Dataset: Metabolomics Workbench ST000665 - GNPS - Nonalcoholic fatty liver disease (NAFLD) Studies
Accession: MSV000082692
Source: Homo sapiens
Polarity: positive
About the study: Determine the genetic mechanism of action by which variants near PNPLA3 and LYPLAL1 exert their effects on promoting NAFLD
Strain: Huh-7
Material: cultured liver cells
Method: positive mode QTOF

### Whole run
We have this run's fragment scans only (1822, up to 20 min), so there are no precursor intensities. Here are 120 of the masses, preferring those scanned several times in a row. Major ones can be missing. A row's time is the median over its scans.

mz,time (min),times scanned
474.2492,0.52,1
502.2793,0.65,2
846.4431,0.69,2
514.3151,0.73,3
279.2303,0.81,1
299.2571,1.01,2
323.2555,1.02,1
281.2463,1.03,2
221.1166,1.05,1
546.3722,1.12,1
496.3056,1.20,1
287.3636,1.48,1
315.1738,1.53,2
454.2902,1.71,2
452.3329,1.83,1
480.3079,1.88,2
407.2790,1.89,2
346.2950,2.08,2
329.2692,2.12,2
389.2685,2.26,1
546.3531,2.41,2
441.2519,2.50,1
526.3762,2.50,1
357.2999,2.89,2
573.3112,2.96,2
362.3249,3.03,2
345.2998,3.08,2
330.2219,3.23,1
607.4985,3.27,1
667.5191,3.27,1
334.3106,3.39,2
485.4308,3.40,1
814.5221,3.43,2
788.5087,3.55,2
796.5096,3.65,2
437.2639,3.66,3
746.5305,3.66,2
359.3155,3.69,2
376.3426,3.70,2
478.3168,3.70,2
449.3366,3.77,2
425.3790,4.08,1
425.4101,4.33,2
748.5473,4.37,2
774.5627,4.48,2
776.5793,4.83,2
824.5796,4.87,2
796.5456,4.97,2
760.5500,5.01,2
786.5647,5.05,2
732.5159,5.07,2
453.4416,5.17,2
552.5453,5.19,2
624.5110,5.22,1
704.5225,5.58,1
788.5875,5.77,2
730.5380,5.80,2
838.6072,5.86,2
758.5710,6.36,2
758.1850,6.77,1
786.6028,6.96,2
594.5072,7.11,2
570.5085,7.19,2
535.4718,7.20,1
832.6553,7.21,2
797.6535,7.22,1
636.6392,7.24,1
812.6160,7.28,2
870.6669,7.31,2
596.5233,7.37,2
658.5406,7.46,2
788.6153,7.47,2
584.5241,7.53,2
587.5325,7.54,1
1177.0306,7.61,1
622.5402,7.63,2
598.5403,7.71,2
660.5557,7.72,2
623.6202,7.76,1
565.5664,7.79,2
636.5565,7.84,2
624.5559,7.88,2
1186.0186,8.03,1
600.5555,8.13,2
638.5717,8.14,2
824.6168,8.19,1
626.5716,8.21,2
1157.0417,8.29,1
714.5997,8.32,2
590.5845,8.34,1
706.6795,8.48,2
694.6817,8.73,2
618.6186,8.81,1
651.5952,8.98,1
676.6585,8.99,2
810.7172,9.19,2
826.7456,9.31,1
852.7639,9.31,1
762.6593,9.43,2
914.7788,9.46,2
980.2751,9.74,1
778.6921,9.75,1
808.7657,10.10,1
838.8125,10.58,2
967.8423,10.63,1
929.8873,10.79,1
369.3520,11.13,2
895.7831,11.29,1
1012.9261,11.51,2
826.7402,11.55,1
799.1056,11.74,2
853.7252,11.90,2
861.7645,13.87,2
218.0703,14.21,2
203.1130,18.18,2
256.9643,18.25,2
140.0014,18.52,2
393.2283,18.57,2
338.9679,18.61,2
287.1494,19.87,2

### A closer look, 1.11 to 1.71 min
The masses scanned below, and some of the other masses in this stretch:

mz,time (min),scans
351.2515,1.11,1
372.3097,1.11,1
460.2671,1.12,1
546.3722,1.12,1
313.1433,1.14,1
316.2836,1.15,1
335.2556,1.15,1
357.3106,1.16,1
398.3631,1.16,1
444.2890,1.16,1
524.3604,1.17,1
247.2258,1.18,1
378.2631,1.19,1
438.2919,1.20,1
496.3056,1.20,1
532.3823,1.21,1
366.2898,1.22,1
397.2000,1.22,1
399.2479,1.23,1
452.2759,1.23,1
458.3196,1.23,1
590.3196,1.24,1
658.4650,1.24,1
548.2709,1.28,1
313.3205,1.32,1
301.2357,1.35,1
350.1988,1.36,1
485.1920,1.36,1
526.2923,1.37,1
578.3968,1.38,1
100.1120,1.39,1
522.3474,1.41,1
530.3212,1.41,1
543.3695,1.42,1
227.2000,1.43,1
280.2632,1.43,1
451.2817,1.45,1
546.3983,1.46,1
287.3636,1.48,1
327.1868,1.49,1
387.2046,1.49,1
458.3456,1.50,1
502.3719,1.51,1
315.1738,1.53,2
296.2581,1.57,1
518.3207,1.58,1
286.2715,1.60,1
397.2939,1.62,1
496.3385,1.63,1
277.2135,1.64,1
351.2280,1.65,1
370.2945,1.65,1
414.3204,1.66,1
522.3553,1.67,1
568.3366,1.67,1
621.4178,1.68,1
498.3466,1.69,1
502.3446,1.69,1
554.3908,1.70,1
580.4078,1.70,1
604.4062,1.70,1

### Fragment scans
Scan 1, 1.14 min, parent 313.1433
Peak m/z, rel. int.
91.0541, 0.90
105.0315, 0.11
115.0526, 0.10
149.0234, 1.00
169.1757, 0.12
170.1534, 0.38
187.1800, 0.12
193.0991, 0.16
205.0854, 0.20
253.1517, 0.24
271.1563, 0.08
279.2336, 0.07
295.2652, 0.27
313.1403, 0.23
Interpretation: Likely formula C19H20O4 ([M+H]+, ion C19H21O4+). Likely class: Benzene and substituted derivatives.
Structure candidates for C19H20O4 [M+H]+, most likely first:
Neopentyl glycol dibenzoate, CC(C)(COC(=O)c1ccccc1)COC(=O)c1ccccc1, p=0.15
Benzyl butyl phthalate, CCCCOC(=O)c1ccccc1C(=O)OCc1ccccc1, p=0.12
other, p=0.73
Peaks:
91.0541 C7H7+
149.0234 C8H5O3+
205.0854 C12H13O3+

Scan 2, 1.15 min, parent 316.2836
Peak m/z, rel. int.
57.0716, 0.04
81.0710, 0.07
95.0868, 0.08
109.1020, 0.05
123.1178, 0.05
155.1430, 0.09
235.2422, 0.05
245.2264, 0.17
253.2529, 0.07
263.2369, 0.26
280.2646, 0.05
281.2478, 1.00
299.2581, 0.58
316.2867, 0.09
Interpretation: Level 3: related to the [M+NH4]+ ion of Nephromopsic acid, CCCCCCCCCCCCCC1OC(=O)C(C)C1C(=O)O, with -CO (-27.9949 Da). So [M+NH4]+ of C18H34O3. The scaffold is a hypothesis.
Peaks:
81.0710 C6H9+
95.0868 C7H11+
109.1020 C8H13+
123.1178 C9H15+
235.2422 C17H31+
245.2264 C18H29+
253.2529 C17H33O+ (CH5NO2 lost)
263.2369 C18H31O+ (2 H2O + NH3 lost)
281.2478 C18H33O2+ (H2O + NH3 lost)
299.2581 C18H35O3+ (NH3 lost)
316.2867 C18H38NO3+ (precursor)

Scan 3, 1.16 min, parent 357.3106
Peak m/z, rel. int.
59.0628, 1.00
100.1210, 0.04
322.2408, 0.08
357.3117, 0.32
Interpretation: The ion is C20H41N2O3+. This ion alone may not settle the call. Much of the strong signal is not assigned to this ion.

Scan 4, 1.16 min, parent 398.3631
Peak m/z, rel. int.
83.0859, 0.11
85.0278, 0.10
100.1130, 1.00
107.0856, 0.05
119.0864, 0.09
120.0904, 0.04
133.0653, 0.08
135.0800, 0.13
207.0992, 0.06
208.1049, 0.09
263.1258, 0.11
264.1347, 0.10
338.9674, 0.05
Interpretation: The ion is C24H48NO3+. A better scan would help confirm this.
Peaks:
83.0859 C6H11+
85.0278 C4H5O2+
100.1130 C6H14N+
107.0856 C8H11+
119.0864 C9H11+
133.0653 C9H9O+
135.0800 C9H11O+

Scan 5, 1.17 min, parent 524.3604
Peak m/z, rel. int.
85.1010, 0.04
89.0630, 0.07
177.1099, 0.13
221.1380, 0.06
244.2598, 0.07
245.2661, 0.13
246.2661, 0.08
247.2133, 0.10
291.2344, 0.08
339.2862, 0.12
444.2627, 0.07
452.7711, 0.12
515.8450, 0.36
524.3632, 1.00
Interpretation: Low-mass fragments fit 85.1010 C6H13+.

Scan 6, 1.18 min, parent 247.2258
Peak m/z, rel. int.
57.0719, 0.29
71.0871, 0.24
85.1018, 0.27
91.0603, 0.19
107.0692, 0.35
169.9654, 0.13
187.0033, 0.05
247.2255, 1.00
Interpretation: Likely formula C14H30O3 ([M+H]+, ion C14H31O3+).

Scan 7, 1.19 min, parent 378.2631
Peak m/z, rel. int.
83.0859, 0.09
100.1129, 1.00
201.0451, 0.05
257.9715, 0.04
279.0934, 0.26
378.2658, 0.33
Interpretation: Likely formula C22H35NO4 ([M+H]+, ion C22H36NO4+). Likely class: Benzene and substituted derivatives.
Peaks:
83.0859 C6H11+
100.1129 C6H14N+
378.2658 C22H36NO4+ (precursor)

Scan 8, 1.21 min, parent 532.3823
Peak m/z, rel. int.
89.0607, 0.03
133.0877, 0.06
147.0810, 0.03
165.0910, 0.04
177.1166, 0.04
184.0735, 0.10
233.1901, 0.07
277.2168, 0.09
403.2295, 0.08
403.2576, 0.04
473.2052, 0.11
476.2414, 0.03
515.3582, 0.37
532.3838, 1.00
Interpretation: Likely CC(C)(C)CC(C)(C)c1ccc(OCCOCCOCCOCCOCCOCCOCCO)cc1 (C28H50O8, [M+NH4]+).
Structure candidates for C28H50O8 [M+NH4]+, most likely first:
CC(C)(C)CC(C)(C)c1ccc(OCCOCCOCCOCCOCCOCCOCCO)cc1, p=0.71
CCCCCC(C)(C)c1ccc(OCCOCCOCCOCCOCCOCCOCCO)cc1, p=0.03
other, p=0.26
Peaks:
147.0810 C10H11O+
165.0910 C10H13O2+
233.1901 C16H25O+ (piece *CCOc1ccc(C(C)(C)CC(C)(C)C)cc1)
277.2168 C18H29O2+ (piece *CCOCCOc1ccc(C(C)(C)CC(C)(C)C)cc1)
515.3582 C28H51O8+ (NH3 lost)
532.3838 C28H54NO8+ (precursor)

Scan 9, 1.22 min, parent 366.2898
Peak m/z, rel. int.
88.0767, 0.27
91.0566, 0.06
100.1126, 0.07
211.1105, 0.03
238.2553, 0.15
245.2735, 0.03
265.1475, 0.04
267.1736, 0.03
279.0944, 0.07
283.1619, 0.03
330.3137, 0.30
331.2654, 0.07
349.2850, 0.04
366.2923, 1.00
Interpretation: Precursor loses HCl to 330.3137. Low-mass fragments fit 100.1126 C6H14N+, 88.0767 C4H10NO+.

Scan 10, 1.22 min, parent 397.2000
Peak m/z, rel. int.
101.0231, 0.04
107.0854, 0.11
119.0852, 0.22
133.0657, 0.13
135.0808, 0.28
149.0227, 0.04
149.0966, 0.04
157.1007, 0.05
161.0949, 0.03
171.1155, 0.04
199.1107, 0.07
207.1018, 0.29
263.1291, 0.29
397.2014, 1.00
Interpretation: Best ion formula, uncertain: C24H29O5+.
Structure candidates for C24H30O6 [M+H-H2O]+, most likely first:
Dimethyldibenzylidene sorbitol, Cc1ccc(C2OC3COC(c4ccc(C)c(C)c4)OC3C(C(O)CO)O2)cc1C, p=0.10
Cc1cc(C)cc(C2OC3COC(c4cc(C)cc(C)c4)OC3C(C(O)CO)O2)c1, p=0.03
other, p=0.87
Peaks:
101.0231 C4H5O3+
107.0854 C8H11+
119.0852 C9H11+
133.0657 C9H9O+
135.0808 C9H11O+
149.0227 C8H5O3+
149.0966 C10H13O+
157.1007 C12H13+
207.1018 C12H15O3+
263.1291 C15H19O4+
397.2014 C24H29O5+ (precursor)

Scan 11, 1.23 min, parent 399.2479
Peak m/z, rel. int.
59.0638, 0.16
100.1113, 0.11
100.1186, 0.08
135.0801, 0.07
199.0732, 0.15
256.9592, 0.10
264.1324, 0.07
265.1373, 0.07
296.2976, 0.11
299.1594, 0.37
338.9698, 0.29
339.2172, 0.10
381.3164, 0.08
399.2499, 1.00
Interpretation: The ion is C18H40O7P+. A better scan would help confirm this.

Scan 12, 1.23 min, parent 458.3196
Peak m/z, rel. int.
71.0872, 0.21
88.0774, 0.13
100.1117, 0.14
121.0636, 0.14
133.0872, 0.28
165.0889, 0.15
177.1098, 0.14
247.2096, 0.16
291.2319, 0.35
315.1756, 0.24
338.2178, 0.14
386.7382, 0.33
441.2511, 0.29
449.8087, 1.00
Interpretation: Low-mass fragments fit 133.0872 C6H13O3+, 100.1117 C6H14N+.

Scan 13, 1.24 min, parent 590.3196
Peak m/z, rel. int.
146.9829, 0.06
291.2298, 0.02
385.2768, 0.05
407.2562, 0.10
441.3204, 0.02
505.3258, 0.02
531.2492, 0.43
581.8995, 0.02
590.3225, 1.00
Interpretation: A weak lead: LPC 22:6, C30H50NO7P, [M+Na]+.
Peaks:
146.9829 C2H5NaO4P+
291.2298 C17H32NaO2+
531.2492 C27H41NaO7P+ (C3H9N lost)
590.3225 C30H50NNaO7P+ (precursor)

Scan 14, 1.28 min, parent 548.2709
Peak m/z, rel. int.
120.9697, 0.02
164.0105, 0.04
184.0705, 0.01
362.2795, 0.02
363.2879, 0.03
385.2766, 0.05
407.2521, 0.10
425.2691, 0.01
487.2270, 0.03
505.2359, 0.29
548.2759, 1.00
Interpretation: A weak lead: LPE 22:6, C27H44NO7P, [M+Na]+.
Peaks:
120.9697 C2H2O4P+
385.2766 C25H37O3+
505.2359 C25H39NaO7P+ (C2H5N lost)
548.2759 C27H44NNaO7P+ (precursor)

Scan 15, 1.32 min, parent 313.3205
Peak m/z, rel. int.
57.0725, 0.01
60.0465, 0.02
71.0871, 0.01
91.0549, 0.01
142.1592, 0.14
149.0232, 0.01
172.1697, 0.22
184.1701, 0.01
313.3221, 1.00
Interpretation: Likely formula C19H40N2O ([M+H]+, ion C19H41N2O+). Likely class: Carboxylic acids and derivatives.
Structure candidates for C19H40N2O [M+H]+, most likely first:
CCCCCCCCNCCC(=O)NCCCCCCCC (in silico), p=0.16
other, p=0.84
Peaks:
91.0549 C7H7+
142.1592 C9H20N+
172.1697 C10H22NO+
184.1701 C11H22NO+
313.3221 C19H41N2O+ (precursor)

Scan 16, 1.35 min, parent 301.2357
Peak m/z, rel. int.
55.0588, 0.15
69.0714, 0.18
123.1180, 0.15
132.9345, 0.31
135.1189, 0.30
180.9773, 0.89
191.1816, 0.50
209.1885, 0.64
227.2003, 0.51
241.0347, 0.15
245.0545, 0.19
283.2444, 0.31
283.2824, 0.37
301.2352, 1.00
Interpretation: No annotation.

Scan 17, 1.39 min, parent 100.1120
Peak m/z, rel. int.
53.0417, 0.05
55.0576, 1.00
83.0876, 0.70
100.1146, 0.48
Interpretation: Best ion formula, uncertain: C6H14N+. A better scan would help confirm this.

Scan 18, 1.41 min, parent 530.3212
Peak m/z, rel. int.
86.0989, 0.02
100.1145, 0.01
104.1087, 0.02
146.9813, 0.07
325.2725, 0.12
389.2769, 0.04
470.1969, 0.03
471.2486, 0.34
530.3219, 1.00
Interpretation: A weak lead: LPC 17:1, C25H50NO7P, [M+Na]+.
Peaks:
146.9813 C2H5NaO4P+
471.2486 C22H41NaO7P+ (C3H9N lost)
530.3219 C25H50NNaO7P+ (precursor)

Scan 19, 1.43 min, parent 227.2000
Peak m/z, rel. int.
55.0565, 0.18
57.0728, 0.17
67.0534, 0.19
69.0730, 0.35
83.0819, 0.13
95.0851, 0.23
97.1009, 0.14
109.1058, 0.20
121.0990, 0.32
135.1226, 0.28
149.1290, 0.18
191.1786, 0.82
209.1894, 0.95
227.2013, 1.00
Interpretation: Precursor loses H2O to 209.1894, 2 H2O to 191.1786. Low-mass fragments fit 97.1009 C7H13+, 95.0851 C7H11+.

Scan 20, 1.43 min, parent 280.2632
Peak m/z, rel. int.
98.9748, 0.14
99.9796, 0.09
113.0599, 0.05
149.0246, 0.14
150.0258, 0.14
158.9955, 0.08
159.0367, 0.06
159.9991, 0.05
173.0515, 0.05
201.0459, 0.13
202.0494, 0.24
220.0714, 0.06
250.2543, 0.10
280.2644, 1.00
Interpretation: Precursor loses CH2O to 250.2543.

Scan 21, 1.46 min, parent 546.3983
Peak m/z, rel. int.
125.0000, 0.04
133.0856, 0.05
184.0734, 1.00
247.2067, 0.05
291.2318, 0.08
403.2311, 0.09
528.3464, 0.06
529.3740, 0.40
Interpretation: Formula candidates: C27H57NNaO8+ 0.38. Precursor loses NH3 to 529.3740.

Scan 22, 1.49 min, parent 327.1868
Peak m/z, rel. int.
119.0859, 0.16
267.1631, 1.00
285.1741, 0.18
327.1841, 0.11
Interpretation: Reads as metal adduct ion.

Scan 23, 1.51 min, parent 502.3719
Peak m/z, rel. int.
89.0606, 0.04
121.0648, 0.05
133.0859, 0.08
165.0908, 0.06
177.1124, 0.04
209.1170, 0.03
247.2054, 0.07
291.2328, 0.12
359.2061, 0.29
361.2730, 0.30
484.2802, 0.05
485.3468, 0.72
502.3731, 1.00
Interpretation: Likely formula C27H48O7 ([M+NH4]+, ion C27H52NO7+). Likely class: Benzene and substituted derivatives.
Structure candidates for C27H48O7 [M+NH4]+, most likely first:
CCCCCCC(C)(C)c1ccc(OCCOCCOCCOCCOCCOCCO)cc1, p=0.13
CCCCCCCCCc1ccc(OCCOCCOCCOCCOCCOCCO)cc1, p=0.12
other, p=0.75
Peaks:
121.0648 C8H9O+
165.0908 C10H13O2+
209.1170 C12H17O3+
247.2054 C17H27O+
359.2061 C18H31O7+
485.3468 C27H49O7+ (NH3 lost)
502.3731 C27H52NO7+ (precursor)

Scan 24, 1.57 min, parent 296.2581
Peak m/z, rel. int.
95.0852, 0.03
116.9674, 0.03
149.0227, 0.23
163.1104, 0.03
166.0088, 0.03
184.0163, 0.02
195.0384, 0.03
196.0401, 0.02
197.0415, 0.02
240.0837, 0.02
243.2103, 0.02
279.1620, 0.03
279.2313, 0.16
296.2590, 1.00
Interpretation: Best ion formula, uncertain: C18H34NO2+.

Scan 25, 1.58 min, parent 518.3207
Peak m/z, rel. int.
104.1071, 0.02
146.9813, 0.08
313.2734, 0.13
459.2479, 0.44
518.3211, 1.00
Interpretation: A weak lead: LPC 16:0, C24H50NO7P, [M+Na]+.
Peaks:
104.1071 C5H14NO+
146.9813 C2H5NaO4P+
313.2734 C19H37O3+
459.2479 C21H41NaO7P+ (C3H9N lost)
518.3211 C24H50NNaO7P+ (precursor)

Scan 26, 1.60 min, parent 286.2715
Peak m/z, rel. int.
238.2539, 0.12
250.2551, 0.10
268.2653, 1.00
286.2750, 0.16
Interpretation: Best ion formula, uncertain: C17H36NO2+.
Peaks:
238.2539 C16H32N+ (CH4O2 lost)
250.2551 C17H32N+ (2 H2O lost)
268.2653 C17H34NO+ (H2O lost)
286.2750 C17H36NO2+ (precursor)

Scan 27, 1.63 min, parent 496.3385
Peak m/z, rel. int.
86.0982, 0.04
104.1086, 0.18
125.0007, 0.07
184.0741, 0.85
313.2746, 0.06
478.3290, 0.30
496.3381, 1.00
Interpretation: Comes out with scan 25, and the two masses fit one molecule, C24H50NO7P, as [M+Na]+ there and [M+H]+ here. [M+H]+ of LPC 16:0, C24H50NO7P (rule-based lipid annotation).
Peaks:
125.0007 C2H6O4P+
184.0741 C5H15NO4P+
313.2746 C19H37O3+
478.3290 C24H49NO6P+ (H2O lost)
496.3381 C24H51NO7P+ (precursor)

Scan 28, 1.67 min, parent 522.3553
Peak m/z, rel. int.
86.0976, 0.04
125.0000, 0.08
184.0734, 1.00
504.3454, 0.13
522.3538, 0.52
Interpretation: The ion is C26H53NO7P+. Likely class: Glycerophospholipids.
Peaks:
86.0976 C5H12N+
125.0000 C2H6O4P+
184.0734 C5H15NO4P+
504.3454 C26H51NO6P+ (H2O lost)
522.3538 C26H53NO7P+ (precursor)

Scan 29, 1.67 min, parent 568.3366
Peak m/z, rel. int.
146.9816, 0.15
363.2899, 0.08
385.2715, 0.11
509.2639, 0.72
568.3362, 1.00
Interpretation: [M+Na]+ of LPC 20:3, C28H52NO7P.
Peaks:
146.9816 C2H5NaO4P+
509.2639 C25H43NaO7P+ (C3H9N lost)
568.3362 C28H52NNaO7P+ (precursor)

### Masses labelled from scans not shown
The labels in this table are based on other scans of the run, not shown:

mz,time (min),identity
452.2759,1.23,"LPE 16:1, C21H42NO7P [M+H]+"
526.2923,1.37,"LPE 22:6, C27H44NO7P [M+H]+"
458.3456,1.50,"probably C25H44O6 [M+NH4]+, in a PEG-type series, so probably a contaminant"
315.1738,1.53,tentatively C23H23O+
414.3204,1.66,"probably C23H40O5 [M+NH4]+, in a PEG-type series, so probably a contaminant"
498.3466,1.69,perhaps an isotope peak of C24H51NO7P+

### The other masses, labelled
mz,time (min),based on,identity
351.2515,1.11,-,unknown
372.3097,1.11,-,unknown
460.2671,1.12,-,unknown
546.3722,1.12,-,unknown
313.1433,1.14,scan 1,probably C19H20O4 [M+H]+
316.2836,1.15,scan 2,probably C18H34O3 [M+NH4]+
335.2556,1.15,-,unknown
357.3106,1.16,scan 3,probably C20H41N2O3+ (the spectrum may be mixed)
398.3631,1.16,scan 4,probably C24H48NO3+
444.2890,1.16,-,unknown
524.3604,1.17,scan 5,unknown
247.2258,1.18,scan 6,probably C14H30O3 [M+H]+
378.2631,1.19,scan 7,probably C22H35NO4 [M+H]+
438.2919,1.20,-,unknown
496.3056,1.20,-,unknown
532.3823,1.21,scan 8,"likely CC(C)(C)CC(C)(C)c1ccc(OCCOCCOCCOCCOCCOCCOCCO)cc1, C28H50O8 [M+NH4]+, usually a lab contaminant"
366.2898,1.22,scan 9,unknown
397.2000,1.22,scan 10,tentatively C24H29O5+
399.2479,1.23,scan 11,probably C18H40O7P+
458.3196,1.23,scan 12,unknown
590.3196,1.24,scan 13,"tentatively LPC 22:6, C30H50NO7P [M+Na]+"
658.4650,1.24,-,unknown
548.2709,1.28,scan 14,"tentatively LPE 22:6, C27H44NO7P [M+Na]+"
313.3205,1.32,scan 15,probably C19H40N2O [M+H]+
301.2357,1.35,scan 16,unknown
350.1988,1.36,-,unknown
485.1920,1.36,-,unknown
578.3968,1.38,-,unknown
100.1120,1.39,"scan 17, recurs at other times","tentatively C6H14N+ (perhaps background, or a peak's tail)"
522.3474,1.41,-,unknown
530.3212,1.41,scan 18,"tentatively LPC 17:1, C25H50NO7P [M+Na]+"
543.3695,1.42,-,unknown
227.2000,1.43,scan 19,unknown
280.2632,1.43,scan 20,unknown
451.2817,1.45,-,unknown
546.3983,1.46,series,"likely a PEG-type polymer or detergent, one of a series with steps of C2H4O"
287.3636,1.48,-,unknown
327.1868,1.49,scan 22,probably a metal adduct ion
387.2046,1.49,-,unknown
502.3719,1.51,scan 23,"probably C27H48O7 [M+NH4]+, in a PEG-type series, so probably a contaminant"
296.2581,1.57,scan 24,tentatively C18H34NO2+
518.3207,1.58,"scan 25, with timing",probably [M+Na]+ of the molecule that gives 496.3385 (LPC 16:0)
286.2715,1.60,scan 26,tentatively C17H36NO2+
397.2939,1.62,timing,"probably [M+H]+ of the molecule that gives 414.3204 (C23H40O5), in a PEG-type series, so probably a contaminant"
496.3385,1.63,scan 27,"LPC 16:0, C24H50NO7P [M+H]+"
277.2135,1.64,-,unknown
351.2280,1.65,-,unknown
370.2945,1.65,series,"likely a PEG-type polymer or detergent, one of a series with steps of C2H4O"
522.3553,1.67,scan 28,C26H53NO7P+
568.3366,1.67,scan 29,"LPC 20:3, C28H52NO7P [M+Na]+"
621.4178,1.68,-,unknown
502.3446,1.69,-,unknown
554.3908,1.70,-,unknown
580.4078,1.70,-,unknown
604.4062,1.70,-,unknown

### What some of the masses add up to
- At 1.63 min, 2 masses probably come from one molecule, LPC 16:0 (C24H50NO7P): 496.3385 [M+H]+ and 518.3207 [M+Na]+.
- At 1.66 min, 2 masses probably come from one molecule, C23H40O5, in a PEG-type series, so probably a contaminant: 414.3204 [M+NH4]+ and 397.2939 [M+H]+.